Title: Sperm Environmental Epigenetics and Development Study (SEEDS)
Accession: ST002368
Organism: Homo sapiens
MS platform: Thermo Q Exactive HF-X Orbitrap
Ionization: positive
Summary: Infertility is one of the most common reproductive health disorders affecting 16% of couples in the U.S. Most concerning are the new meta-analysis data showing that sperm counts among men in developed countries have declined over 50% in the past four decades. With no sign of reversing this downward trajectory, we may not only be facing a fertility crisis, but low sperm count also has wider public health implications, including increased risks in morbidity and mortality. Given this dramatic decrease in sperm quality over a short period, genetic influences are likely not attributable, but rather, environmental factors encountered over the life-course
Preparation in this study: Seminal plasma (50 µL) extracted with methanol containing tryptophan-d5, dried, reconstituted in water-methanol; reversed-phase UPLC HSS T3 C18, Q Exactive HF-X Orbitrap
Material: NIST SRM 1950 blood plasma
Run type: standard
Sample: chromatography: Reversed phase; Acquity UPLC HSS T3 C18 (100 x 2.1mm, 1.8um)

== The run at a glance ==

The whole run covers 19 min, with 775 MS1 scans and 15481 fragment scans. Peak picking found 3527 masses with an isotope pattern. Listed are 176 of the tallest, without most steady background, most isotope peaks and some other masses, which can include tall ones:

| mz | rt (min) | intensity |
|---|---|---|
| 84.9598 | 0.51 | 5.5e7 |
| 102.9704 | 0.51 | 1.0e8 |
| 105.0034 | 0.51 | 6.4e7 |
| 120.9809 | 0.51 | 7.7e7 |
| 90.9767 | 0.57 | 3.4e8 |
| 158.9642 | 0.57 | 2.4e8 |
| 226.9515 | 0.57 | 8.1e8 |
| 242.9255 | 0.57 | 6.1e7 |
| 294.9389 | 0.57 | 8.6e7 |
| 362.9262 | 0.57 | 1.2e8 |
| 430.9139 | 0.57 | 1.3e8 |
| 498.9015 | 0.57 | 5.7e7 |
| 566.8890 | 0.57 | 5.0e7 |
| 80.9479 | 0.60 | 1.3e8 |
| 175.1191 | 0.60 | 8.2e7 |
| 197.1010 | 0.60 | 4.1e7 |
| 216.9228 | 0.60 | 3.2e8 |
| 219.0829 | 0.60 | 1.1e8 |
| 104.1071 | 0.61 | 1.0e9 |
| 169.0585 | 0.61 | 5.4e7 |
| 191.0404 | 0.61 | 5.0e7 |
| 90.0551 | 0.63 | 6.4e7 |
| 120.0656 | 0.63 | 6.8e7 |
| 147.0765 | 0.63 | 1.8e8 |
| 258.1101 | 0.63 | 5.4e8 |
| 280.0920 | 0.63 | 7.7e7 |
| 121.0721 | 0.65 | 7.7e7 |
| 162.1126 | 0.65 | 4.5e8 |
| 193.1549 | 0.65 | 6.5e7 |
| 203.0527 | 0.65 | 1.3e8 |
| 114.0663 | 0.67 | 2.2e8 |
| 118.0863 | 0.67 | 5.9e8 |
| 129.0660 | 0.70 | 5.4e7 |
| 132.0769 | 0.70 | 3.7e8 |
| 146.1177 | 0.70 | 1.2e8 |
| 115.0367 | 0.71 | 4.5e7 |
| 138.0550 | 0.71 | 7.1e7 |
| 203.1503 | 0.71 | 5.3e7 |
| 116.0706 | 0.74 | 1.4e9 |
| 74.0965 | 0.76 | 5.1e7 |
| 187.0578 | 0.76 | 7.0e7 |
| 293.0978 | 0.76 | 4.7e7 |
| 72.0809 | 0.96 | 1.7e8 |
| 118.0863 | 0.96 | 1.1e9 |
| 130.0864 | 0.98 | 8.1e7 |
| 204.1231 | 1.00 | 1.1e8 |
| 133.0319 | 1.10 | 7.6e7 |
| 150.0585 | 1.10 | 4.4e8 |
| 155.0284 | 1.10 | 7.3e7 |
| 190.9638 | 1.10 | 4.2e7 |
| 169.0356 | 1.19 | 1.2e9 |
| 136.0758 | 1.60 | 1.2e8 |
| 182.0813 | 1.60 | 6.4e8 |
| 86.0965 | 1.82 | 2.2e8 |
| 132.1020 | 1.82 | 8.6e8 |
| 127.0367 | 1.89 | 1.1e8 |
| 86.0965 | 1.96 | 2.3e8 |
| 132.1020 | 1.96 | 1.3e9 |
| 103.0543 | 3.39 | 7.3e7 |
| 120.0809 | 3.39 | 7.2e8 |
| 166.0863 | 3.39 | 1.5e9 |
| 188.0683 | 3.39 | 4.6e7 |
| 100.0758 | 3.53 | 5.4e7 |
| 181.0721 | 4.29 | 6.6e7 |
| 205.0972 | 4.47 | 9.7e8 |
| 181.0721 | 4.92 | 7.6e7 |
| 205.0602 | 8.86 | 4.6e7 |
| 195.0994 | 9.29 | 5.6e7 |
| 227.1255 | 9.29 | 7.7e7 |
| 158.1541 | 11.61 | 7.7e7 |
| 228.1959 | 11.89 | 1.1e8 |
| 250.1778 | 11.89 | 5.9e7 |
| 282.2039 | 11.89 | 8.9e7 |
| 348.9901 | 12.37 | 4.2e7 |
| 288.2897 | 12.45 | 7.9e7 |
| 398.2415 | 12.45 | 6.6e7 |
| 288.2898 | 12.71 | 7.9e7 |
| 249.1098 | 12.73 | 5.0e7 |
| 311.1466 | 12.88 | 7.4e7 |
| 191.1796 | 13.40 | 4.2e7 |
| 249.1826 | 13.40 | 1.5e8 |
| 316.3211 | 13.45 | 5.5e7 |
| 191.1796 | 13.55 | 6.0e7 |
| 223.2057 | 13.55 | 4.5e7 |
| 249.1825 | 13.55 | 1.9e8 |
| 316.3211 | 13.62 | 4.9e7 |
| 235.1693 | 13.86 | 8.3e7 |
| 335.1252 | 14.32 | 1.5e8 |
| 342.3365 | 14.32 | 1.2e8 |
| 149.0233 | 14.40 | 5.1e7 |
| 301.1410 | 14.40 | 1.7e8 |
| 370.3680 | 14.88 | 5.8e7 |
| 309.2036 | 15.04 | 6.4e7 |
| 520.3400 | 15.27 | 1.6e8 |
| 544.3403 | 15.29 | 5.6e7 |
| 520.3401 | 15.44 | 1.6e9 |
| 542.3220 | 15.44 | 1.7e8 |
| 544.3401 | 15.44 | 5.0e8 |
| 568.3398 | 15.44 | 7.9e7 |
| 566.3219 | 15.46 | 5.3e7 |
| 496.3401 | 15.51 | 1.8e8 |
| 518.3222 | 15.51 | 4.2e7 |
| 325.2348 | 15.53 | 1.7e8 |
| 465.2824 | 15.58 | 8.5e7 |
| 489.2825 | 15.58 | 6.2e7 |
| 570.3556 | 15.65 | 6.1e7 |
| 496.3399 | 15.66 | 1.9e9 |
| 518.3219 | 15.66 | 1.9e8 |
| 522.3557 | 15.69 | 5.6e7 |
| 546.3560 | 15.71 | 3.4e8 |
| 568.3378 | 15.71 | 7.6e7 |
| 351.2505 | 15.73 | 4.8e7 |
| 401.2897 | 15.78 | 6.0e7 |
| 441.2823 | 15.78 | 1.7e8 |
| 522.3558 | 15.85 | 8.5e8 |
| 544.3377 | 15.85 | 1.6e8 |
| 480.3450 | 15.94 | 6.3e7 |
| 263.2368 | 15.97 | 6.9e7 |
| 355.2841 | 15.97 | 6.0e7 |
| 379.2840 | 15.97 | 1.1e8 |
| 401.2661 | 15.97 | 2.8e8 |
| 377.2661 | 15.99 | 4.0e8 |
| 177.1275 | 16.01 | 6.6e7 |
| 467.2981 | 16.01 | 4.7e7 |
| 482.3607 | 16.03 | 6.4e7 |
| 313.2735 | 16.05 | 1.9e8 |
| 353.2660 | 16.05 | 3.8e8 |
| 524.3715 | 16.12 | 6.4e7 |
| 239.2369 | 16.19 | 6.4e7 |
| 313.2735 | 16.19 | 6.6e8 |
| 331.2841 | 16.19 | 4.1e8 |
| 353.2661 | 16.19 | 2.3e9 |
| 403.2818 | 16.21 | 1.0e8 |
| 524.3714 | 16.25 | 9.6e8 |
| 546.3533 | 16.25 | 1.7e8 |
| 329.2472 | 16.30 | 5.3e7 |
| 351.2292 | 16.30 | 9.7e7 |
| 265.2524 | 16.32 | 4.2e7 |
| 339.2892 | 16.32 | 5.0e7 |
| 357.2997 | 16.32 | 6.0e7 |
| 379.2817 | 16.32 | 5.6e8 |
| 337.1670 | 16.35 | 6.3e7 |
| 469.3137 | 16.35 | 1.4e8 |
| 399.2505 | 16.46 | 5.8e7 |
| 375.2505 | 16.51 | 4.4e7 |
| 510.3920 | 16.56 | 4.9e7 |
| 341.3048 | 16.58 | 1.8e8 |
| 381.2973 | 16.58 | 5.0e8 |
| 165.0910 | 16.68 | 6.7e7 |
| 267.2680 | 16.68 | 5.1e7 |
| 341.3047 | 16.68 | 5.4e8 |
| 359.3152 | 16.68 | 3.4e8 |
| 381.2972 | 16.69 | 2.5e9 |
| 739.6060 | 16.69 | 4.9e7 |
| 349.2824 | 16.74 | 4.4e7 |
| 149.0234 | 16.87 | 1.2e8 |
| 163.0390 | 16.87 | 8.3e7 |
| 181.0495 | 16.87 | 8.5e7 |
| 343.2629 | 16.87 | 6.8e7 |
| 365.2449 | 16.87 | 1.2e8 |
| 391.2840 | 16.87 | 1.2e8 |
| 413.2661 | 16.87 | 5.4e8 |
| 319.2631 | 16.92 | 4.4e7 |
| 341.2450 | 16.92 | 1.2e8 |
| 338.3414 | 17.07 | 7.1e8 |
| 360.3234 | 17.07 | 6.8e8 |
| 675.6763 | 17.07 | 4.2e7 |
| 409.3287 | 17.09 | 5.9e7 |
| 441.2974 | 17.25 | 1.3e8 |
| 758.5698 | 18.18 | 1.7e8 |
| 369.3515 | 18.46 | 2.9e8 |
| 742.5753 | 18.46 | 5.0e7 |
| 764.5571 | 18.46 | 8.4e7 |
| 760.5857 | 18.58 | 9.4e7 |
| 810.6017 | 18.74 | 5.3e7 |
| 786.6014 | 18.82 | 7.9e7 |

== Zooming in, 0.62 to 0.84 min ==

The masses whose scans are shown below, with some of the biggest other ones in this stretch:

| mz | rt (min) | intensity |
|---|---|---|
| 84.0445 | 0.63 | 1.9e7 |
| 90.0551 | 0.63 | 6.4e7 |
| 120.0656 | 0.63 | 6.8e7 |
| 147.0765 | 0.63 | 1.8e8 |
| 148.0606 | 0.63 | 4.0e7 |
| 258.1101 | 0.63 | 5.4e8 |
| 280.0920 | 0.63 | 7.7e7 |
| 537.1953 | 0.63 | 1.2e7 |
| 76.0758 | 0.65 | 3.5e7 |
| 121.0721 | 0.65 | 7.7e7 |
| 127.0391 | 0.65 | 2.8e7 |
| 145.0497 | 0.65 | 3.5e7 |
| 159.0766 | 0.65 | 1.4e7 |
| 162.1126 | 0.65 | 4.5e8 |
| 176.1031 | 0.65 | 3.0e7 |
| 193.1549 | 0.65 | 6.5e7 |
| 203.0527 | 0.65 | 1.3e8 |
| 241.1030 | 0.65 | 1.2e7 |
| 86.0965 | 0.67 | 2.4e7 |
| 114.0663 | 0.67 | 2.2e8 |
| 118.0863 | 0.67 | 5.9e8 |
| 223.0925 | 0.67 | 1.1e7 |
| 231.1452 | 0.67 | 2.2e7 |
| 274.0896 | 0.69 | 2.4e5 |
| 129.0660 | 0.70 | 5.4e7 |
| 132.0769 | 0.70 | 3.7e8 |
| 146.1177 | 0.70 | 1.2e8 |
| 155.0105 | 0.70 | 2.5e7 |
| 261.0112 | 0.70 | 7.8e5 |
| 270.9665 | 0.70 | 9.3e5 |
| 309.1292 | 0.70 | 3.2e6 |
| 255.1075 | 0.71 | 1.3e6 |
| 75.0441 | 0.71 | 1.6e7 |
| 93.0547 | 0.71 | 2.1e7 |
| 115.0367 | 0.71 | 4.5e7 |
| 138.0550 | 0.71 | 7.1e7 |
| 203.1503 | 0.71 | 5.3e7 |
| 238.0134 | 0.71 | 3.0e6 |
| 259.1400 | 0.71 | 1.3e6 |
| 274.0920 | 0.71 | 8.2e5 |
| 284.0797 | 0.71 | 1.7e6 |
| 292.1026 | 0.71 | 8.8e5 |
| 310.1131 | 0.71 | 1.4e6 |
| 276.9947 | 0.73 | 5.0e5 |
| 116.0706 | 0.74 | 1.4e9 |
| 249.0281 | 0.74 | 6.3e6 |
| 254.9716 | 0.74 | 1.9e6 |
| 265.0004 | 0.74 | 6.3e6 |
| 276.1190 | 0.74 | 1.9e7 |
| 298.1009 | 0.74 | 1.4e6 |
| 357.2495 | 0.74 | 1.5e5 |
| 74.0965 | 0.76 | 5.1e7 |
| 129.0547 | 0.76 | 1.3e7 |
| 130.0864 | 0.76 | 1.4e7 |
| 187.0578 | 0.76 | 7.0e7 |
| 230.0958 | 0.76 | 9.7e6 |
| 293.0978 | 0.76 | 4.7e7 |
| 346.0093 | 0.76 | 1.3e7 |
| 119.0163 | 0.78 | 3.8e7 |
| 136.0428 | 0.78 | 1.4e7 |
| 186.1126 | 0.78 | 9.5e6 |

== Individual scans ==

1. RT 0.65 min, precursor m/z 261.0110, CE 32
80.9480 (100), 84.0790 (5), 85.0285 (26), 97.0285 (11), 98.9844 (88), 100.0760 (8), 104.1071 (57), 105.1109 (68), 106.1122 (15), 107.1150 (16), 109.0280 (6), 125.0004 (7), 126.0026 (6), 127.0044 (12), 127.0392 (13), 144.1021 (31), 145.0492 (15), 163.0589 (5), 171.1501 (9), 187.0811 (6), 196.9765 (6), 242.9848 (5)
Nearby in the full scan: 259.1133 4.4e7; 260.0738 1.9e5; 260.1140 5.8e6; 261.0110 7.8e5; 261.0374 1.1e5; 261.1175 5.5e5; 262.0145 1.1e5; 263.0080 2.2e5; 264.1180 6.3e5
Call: Precursor loses C6H12O6 to 80.9480. By mass alone: 97.0285 C5H5O2+.

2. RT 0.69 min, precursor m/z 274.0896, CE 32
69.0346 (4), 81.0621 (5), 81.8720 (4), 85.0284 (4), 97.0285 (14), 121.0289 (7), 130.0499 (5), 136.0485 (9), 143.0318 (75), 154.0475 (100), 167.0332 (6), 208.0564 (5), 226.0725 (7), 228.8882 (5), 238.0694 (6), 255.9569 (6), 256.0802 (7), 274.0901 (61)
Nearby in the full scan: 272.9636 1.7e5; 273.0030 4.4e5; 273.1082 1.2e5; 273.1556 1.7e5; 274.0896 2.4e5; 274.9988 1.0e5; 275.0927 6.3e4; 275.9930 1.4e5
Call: By mass alone: 97.0285 C5H5O2+.

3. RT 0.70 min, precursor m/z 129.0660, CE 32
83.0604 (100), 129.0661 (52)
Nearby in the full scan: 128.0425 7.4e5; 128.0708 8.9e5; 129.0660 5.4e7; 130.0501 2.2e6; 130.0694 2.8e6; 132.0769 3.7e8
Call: Ion C5H9N2O2+, likely [M+H]+ of C5H8N2O2; structure open. Class: Carboxylic acids and derivatives.
Peaks:
129.0661 C5H9N2O2+ (precursor)
83.0604 C4H7N2+ (loss of CH2O2)

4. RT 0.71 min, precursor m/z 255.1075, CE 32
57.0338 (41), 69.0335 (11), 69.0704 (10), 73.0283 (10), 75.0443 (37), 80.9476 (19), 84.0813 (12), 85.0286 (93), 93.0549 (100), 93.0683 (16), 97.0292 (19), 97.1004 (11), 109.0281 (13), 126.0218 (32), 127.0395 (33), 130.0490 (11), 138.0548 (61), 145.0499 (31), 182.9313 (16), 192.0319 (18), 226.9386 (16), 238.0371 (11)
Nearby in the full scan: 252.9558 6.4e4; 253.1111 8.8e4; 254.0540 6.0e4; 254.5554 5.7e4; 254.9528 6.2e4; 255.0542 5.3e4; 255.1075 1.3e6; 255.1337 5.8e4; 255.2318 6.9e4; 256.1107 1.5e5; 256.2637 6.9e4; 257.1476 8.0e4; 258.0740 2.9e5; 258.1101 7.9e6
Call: Precursor loses C6H10O5 to 93.0549, C6H12O6 to 75.0443. By mass alone: 138.0548 C7H8NO2+, 127.0395 C6H7O3+, 93.0549 C3H9O3+, 84.0813 C5H10N+, 75.0443 C3H7O2+, 73.0283 C3H5O2+, 69.0704 C5H9+, 57.0338 C3H5O+.

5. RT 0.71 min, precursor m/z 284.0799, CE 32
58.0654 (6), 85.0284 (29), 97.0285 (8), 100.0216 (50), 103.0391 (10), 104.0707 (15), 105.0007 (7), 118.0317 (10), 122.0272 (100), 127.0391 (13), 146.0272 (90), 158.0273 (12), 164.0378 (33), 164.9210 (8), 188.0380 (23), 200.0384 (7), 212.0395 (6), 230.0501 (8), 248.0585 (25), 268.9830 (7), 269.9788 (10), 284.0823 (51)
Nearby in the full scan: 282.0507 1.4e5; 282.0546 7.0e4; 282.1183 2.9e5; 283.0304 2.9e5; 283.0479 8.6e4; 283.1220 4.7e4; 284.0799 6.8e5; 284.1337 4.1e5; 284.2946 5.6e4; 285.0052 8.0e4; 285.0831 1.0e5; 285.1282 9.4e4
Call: Candidate ion formulas, none certain: C9H18NO7S+, score 0.75. The first would be C9H17NO7S as [M+H]+. If C9H18NO7S+: assigned product ions: 248.0585 C9H14NO5S+, 200.0384 C8H10NO3S+, 188.0380 C7H10NO3S+, 164.0378 C5H10NO3S+, 158.0273 C6H8NO2S+, 146.0272 C5H8NO2S+, 127.0391 C6H7O3+, 122.0272 C3H8NO2S+, 118.0317 C4H8NOS+, 105.0007 C3H5O2S+, 104.0707 C4H10NO2+, 103.0391 C4H7O3+, 100.0216 C4H6NS+, 97.0285 C5H5O2+, 85.0284 C4H5O2+, 58.0654 C3H8N+. Precursor loses 2 H2O to 248.0585, C6H10O5 to 122.0272.

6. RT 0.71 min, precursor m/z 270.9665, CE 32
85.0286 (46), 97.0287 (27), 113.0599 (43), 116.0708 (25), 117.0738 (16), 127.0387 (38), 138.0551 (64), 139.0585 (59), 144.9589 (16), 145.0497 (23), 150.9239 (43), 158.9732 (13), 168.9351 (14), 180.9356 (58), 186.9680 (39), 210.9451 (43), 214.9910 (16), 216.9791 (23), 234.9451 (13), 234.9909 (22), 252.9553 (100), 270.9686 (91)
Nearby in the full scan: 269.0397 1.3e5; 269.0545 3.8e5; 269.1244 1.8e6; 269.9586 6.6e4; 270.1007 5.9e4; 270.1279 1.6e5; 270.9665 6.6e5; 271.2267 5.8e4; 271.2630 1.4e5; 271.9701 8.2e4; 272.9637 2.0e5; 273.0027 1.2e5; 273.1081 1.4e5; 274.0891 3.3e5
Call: Precursor loses H2O to 252.9553, HCl to 234.9909, 2 H2O to 234.9451, C2H4O2 to 210.9451.

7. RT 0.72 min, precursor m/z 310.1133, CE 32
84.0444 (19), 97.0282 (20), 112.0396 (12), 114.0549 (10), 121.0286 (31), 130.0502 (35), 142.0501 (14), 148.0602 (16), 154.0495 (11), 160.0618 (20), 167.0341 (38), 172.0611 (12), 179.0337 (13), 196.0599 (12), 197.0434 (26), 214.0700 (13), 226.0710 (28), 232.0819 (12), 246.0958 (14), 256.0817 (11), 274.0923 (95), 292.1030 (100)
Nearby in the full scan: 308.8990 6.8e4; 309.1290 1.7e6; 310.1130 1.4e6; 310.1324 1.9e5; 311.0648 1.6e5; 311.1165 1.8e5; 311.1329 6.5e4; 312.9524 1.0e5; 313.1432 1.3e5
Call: Tentatively N-acetylneuraminate, CC(=O)NC1C(O)CC(O)(C(=O)O)OC1C(O)C(O)CO (C11H19NO9, [M+H]+). Class: Organooxygen compounds.
Peaks:
292.1030 C11H18NO8+ (loss of H2O)
274.0923 C11H16NO7+ (loss of 2 H2O)
256.0817 C11H14NO6+ (loss of 3 H2O)
232.0819 C9H14NO6+ (loss of C2H6O3)
226.0710 C10H12NO5+
196.0599 C9H10NO4+
179.0337 C9H7O4+
172.0611 C7H10NO4+ (loss of C4H10O5)
167.0341 C8H7O4+
154.0495 C7H8NO3+
148.0602 C5H10NO4+ (loss of C6H10O5)
142.0501 C6H8NO3+ (loss of C5H12O6)
130.0502 C5H8NO3+ (loss of C6H12O6)
121.0286 C7H5O2+
114.0549 C5H8NO2+ (loss of C6H12O7)
112.0396 C5H6NO2+ (loss of C6H14O7)
97.0282 C5H5O2+
84.0444 C4H6NO+
Possible structures for C11H19NO9 [M+H]+ (probability):
0.62 N-acetylneuraminate, CC(=O)NC1C(O)CC(O)(C(=O)O)OC1C(O)C(O)CO
0.08 Aceneuramic acid, CC(=O)NC(C(O)CC(=O)C(=O)O)C(O)C(O)C(O)CO
0.04 CC(=O)NC(C(O)C(O)CO)C1OC(O)(C(=O)O)CC1O
0.03 CC(=O)NC1C(O)CC2(OC1C(O)C(O)CO)OC2(O)O
0.23 other

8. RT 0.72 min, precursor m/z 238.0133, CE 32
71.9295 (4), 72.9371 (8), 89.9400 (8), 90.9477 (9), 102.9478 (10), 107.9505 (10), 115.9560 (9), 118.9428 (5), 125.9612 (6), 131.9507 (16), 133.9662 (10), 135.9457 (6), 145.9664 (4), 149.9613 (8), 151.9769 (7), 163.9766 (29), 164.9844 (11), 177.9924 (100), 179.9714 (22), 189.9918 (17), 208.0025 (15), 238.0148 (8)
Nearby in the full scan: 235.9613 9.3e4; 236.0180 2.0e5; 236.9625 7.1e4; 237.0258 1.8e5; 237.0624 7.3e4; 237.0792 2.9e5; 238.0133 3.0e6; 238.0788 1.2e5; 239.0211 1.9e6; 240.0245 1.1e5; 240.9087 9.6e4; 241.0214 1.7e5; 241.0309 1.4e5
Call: Likely inorganic or metal-containing ion.

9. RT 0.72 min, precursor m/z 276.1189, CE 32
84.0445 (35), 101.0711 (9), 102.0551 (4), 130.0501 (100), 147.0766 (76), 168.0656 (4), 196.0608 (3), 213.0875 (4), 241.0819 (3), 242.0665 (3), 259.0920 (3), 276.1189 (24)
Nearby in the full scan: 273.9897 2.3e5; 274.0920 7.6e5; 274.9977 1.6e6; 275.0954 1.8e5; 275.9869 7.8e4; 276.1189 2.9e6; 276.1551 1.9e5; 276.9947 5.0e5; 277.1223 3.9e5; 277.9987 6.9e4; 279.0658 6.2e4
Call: gamma-Glutamylglutamine, C10H17N3O6, [M+H]+, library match (level 2). SMILES NC(=O)CCC(NC(=O)CCC(N)C(=O)O)C(=O)O Alternative with the same formula: Glu-Gln (NC(=O)CCC(NC(=O)C(N)CCC(=O)O)C(=O)O). Class: Organic acids and derivatives > Carboxylic acids and derivatives.
Peaks:
276.1189 C10H18N3O6+ (precursor)
259.0920 C10H15N2O6+ (loss of NH3)
241.0819 C10H13N2O5+ (loss of H2O + NH3)
213.0875 C9H13N2O4+ (loss of CH5NO2)
196.0608 C9H10NO4+
168.0656 C8H10NO3+ (loss of C2H8N2O3)
147.0766 C5H11N2O3+ (loss of C5H7NO3)
130.0501 C5H8NO3+ (loss of C5H10N2O3)
102.0551 C4H8NO2+ (loss of C6H10N2O4)
101.0711 C4H9N2O+ (loss of C6H9NO5)
84.0445 C4H6NO+ (loss of C6H12N2O5)

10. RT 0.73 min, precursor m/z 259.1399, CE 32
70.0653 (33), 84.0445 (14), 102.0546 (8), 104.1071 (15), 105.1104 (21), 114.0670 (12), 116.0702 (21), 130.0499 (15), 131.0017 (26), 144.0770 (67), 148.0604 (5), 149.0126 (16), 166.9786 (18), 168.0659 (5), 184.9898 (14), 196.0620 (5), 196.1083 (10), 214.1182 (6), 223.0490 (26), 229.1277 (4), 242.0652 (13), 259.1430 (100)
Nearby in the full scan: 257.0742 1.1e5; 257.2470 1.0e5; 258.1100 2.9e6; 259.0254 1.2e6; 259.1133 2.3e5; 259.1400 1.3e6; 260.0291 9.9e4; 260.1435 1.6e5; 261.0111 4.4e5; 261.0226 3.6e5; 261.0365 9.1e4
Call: By mass alone: 168.0659 C8H10NO3+, 148.0604 C5H10NO4+, 144.0770 C5H10N3O2+, 130.0499 C5H8NO3+, 116.0702 C5H10NO2+, 104.1071 C5H14NO+, 102.0546 C4H8NO2+, 84.0445 C4H6NO+, 70.0653 C4H8N+. The spectrum may be mixed.

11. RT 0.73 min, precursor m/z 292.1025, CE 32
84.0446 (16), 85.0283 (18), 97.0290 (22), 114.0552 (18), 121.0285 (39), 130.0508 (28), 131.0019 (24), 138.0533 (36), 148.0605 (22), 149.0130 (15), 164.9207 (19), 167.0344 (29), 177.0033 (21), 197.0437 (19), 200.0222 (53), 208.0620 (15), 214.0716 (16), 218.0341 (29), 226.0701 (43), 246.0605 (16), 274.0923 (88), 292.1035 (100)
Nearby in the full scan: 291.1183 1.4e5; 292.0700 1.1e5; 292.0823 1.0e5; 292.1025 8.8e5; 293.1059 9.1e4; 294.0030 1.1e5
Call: Comes out with scan 7, whose fragments include this mass, so it may be a piece formed before the scan. From this scan alone: Ion formula C11H18NO8+; adduct and structure open.
Peaks:
292.1035 C11H18NO8+ (precursor)
274.0923 C11H16NO7+ (loss of H2O)
246.0605 C9H12NO7+ (loss of C2H6O)
214.0716 C9H12NO5+ (loss of C2H6O3)
197.0437 C9H9O5+
177.0033 C5H5O7+ (loss of C6H13NO)
167.0344 C8H7O4+
148.0605 C5H10NO4+ (loss of C6H8O4)
130.0508 C5H8NO3+ (loss of C6H10O5)
121.0285 C7H5O2+
114.0552 C5H8NO2+ (loss of C6H10O6)
97.0290 C5H5O2+ (loss of C6H13NO6)
85.0283 C4H5O2+
84.0446 C4H6NO+

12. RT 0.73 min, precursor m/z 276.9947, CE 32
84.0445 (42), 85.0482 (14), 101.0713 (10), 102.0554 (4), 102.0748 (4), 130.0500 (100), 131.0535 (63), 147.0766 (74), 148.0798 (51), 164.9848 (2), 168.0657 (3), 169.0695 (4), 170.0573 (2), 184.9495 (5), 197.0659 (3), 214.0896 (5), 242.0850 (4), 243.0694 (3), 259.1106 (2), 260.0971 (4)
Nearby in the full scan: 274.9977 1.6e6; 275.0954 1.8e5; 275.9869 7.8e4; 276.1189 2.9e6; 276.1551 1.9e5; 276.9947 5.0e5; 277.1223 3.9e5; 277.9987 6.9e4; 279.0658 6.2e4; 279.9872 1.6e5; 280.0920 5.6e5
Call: Unknown.

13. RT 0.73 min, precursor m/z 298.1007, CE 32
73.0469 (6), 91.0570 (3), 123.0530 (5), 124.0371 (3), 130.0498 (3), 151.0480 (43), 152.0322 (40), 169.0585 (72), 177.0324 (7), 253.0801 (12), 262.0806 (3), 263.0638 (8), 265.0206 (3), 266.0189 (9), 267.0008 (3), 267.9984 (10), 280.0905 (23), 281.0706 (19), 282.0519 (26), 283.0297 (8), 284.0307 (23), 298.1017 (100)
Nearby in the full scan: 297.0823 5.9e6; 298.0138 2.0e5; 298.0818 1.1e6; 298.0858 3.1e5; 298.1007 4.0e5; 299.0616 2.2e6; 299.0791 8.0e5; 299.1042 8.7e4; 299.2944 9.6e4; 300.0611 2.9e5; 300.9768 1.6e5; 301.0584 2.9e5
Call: Elutes with scan 9, and the two masses fit one molecule, C10H17N3O6, as [M+H]+ there and [M+Na]+ here. Likely gamma-Glutamylglutamine, NC(=O)CCC(NC(=O)CCC(N)C(=O)O)C(=O)O (C10H17N3O6, [M+Na]+). Class: Carboxylic acids and derivatives. The spectrum may be mixed.
Peaks:
298.1017 C10H17N3NaO6+ (precursor)
280.0905 C10H15N3NaO5+ (loss of H2O)
253.0801 C9H14N2NaO5+ (loss of CH3NO)
169.0585 C5H10N2NaO3+ (loss of C5H7NO3)
152.0322 C5H7NNaO3+ (loss of C5H10N2O3)
151.0480 C5H8N2NaO2+ (loss of C5H9NO4)
123.0530 C4H8N2NaO+ (loss of C6H9NO5)
Possible structures for C10H17N3O6 [M+Na]+ (probability):
0.81 gamma-Glutamylglutamine, NC(=O)CCC(NC(=O)CCC(N)C(=O)O)C(=O)O
0.19 other

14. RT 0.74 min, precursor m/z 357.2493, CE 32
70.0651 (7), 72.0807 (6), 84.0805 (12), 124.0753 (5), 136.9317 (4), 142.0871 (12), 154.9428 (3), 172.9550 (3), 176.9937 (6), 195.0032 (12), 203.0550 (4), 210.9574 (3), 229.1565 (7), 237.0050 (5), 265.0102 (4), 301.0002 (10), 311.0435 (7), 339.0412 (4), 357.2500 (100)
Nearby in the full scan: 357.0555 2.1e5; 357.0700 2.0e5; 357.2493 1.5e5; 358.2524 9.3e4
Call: By mass alone: 84.0805 C5H10N+, 72.0807 C4H10N+, 70.0651 C4H8N+. The spectrum may be mixed.

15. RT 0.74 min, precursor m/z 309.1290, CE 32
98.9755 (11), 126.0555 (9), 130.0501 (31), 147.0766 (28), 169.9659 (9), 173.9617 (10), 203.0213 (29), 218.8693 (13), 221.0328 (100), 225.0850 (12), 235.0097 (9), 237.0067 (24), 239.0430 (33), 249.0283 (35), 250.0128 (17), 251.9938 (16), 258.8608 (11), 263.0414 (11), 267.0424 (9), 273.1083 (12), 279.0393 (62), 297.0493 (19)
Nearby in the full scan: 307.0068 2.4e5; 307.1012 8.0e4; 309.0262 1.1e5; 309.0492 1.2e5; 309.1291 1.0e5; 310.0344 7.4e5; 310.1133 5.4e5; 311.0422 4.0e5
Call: Ion formula probably C11H21N2O8+. This scan alone may not settle the call. Some main peaks are unassigned, so the spectrum may be mixed. The spectrum may be mixed.

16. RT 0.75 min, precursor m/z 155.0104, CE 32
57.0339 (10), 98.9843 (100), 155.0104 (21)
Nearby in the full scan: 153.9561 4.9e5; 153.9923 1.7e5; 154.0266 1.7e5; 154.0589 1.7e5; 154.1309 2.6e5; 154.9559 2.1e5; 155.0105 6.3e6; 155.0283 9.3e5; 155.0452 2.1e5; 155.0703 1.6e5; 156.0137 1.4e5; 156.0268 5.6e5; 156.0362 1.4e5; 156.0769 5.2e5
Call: Ion formula C3H8O5P+; adduct and structure open.
Peaks:
155.0104 C3H8O5P+ (precursor)
98.9843 H4O4P+ (loss of C3H4O)
57.0339 C3H5O+ (loss of H3PO4)

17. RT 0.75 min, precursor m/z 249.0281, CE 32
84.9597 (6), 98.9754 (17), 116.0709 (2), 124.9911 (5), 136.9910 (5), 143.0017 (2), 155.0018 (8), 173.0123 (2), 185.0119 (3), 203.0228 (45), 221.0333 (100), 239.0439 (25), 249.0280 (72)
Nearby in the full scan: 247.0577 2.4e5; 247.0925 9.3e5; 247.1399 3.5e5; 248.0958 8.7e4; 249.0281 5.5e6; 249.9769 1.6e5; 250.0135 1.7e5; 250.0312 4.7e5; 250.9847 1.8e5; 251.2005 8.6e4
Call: Probably not a sample metabolite as such: calcium adduct ion, CaC7H13O7+.

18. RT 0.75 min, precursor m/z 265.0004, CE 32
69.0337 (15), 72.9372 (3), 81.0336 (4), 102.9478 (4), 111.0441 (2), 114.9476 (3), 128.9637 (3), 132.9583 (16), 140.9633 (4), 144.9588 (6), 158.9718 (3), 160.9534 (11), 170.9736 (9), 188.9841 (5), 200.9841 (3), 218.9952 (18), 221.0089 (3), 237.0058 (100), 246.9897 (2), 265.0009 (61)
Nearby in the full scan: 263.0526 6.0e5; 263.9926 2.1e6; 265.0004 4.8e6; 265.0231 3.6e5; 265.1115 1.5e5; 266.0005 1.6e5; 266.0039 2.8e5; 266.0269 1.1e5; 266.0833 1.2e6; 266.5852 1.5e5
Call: Probably not a sample metabolite as such: iron adduct ion, FeC7H13O7+.

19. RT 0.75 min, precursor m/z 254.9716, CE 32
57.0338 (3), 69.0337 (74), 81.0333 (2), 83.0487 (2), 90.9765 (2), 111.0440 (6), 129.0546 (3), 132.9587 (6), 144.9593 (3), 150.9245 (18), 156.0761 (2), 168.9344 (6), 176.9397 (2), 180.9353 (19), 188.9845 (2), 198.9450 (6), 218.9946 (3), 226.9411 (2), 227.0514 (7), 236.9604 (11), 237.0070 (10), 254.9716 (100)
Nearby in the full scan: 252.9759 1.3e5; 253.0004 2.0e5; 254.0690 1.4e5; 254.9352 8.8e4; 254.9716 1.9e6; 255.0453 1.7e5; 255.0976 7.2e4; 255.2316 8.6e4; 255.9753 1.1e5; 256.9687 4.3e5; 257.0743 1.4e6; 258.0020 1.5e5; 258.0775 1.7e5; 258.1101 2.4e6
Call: Precursor loses H2O to 236.9604.

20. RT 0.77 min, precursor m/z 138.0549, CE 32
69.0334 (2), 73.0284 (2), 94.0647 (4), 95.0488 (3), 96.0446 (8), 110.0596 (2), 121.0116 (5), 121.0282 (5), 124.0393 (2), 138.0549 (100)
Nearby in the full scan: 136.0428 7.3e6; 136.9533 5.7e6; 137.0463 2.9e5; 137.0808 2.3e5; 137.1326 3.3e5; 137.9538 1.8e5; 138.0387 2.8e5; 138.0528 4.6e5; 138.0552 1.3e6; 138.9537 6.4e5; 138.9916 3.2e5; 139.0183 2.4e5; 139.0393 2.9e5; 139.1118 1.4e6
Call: Ion formula C7H8NO2+; adduct and structure open.
Peaks:
138.0549 C7H8NO2+ (precursor)
124.0393 C6H6NO2+ (loss of CH2)
121.0282 C7H5O2+ (loss of NH3)
110.0596 C6H8NO+ (loss of CO)
96.0446 C5H6NO+ (loss of C2H2O)
95.0488 C6H7O+ (loss of HNCO)
94.0647 C6H8N+ (loss of CO2)
73.0284 C3H5O2+ (loss of C4H3N)
69.0334 C4H5O+ (loss of C3H3NO)

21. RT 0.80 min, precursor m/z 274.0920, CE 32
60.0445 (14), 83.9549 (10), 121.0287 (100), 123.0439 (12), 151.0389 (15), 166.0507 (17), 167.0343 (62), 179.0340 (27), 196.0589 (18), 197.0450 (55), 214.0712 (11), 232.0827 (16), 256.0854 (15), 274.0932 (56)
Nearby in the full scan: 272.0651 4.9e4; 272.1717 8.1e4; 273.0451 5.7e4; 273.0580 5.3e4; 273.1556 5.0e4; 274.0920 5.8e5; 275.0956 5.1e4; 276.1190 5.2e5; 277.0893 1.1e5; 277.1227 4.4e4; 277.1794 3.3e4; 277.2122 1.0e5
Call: Comes out with scan 7, which has this ion among its fragments, so it may be a piece broken off in the ion source. From this scan alone: Ion formula C11H16NO7+; adduct and structure open. Class: Organooxygen compounds.
Peaks:
274.0932 C11H16NO7+ (precursor)
232.0827 C9H14NO6+ (loss of C2H2O)
214.0712 C9H12NO5+ (loss of C2H4O2)
197.0450 C9H9O5+ (loss of C2H7NO2)
179.0340 C9H7O4+
167.0343 C8H7O4+ (loss of C3H9NO3)
166.0507 C8H8NO3+ (loss of C3H8O4)
151.0389 C8H7O3+ (loss of C3H9NO4)
123.0439 C7H7O2+ (loss of C4H9NO5)
121.0287 C7H5O2+ (loss of C4H11NO5)
60.0445 C2H6NO+

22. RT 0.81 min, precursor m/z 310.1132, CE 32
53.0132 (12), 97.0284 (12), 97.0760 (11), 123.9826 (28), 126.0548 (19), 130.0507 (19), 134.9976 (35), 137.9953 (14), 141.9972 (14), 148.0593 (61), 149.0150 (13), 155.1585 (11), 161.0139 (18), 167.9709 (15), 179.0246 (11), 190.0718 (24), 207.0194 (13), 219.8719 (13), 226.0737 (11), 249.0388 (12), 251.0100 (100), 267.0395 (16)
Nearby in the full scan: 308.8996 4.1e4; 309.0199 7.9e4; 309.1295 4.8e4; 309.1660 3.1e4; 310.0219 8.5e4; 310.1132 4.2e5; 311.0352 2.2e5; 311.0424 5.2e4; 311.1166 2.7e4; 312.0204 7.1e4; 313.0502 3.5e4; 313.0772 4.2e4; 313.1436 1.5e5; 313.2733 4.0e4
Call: Ion formula C11H20NO9+; adduct and structure open. This scan alone may not settle the call. Some main peaks are unassigned, so the spectrum may be mixed.

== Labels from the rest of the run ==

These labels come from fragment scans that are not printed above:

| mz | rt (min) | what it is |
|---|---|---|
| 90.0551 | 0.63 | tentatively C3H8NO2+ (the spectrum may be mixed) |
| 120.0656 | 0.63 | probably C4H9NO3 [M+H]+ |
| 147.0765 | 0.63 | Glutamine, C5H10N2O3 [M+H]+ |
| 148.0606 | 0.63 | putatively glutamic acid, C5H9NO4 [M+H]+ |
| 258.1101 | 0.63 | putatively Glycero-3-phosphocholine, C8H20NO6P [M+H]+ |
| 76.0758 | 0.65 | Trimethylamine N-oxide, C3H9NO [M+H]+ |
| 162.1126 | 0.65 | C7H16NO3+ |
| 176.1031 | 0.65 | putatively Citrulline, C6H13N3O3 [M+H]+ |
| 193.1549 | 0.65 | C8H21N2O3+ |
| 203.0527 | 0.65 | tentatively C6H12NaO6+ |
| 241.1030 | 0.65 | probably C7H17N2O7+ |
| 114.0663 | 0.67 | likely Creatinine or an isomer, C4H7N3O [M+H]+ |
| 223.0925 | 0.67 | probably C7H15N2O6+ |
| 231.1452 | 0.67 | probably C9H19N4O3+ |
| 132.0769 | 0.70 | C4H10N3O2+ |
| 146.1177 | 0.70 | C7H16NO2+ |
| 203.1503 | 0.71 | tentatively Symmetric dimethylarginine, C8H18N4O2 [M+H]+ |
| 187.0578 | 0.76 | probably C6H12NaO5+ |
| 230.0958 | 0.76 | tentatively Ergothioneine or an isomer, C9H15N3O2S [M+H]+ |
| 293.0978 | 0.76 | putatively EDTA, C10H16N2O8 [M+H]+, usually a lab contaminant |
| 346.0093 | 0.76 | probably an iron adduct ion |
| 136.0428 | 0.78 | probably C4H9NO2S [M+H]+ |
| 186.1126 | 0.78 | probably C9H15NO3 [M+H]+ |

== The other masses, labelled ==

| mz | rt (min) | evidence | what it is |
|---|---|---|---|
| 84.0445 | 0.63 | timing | probably [M+H-2H2O]+ of the molecule that gives 120.0656 (C4H9NO3) |
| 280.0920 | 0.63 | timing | probably [M+Na]+ of the molecule that gives 258.1101 (putatively Glycero-3-phosphocholine) |
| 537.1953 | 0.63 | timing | probably [2M+Na]+ of the molecule that gives 258.1101 (putatively Glycero-3-phosphocholine) |
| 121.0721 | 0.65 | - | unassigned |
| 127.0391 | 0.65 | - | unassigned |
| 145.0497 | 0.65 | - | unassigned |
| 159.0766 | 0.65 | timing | probably [M+H-NH3]+ of the molecule that gives 176.1031 (putatively Citrulline) |
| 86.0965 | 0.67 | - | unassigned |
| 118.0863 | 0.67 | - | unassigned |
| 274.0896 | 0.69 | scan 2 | unassigned |
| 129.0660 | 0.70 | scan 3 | probably C5H8N2O2 [M+H]+ |
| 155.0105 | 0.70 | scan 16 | C3H8O5P+ |
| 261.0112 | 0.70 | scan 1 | unassigned |
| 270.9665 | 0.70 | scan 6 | unassigned |
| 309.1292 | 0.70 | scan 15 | tentatively C11H21N2O8+ (the spectrum may be mixed) |
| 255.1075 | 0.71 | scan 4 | unassigned |
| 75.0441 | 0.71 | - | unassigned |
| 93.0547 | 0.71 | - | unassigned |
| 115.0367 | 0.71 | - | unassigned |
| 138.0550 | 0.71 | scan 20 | C7H8NO2+ |
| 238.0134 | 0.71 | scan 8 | probably an inorganic or metal-containing ion |
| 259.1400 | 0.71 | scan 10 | unassigned |
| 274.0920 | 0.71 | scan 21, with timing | C11H16NO7+, probably an in-source fragment of the molecule that gives 310.1131 (tentatively N-acetylneuraminate) |
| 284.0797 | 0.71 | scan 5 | unassigned |
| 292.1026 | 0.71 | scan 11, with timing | C11H18NO8+, probably an in-source fragment of the molecule that gives 310.1131 (tentatively N-acetylneuraminate) |
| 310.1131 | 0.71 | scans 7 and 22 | tentatively N-acetylneuraminate, C11H19NO9 [M+H]+ |
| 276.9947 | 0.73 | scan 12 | unassigned |
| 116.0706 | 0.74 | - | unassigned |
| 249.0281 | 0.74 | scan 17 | probably a calcium adduct ion |
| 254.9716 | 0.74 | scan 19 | unassigned |
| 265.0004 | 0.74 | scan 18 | probably an iron adduct ion |
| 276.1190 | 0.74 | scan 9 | putatively gamma-Glutamylglutamine or an isomer, C10H17N3O6 [M+H]+ |
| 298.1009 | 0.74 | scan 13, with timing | probably [M+Na]+ of the molecule that gives 276.1190 (putatively gamma-Glutamylglutamine or an isomer) |
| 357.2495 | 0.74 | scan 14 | unassigned |
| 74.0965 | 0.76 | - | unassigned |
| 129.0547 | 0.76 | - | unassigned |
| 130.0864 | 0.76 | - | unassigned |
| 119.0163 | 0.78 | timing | probably [M+H-NH3]+ of the molecule that gives 136.0428 (C4H9NO2S) |

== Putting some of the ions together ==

- At 0.63 min, 3 masses probably come from one molecule, putatively Glycero-3-phosphocholine (C8H20NO6P): 258.1101 [M+H]+, 280.0920 [M+Na]+ and 537.1953 [2M+Na]+.
- At 0.63 min, 2 masses probably come from one molecule, C4H9NO3: 120.0656 [M+H]+ and 84.0445 [M+H-2H2O]+.
- At 0.65 min, 2 masses probably come from one molecule, putatively Citrulline (C6H13N3O3): 176.1031 [M+H]+ and 159.0766 [M+H-NH3]+.
- At 0.71 min, 3 masses probably come from one molecule, tentatively N-acetylneuraminate (C11H19NO9): 310.1131 [M+H]+, 274.0920 fragment and 292.1026 fragment.
- At 0.74 min, 2 masses probably come from one molecule, putatively gamma-Glutamylglutamine or an isomer (C10H17N3O6): 276.1190 [M+H]+ and 298.1009 [M+Na]+.
- At 0.78 min, 2 masses probably come from one molecule, C4H9NO2S: 136.0428 [M+H]+ and 119.0163 [M+H-NH3]+.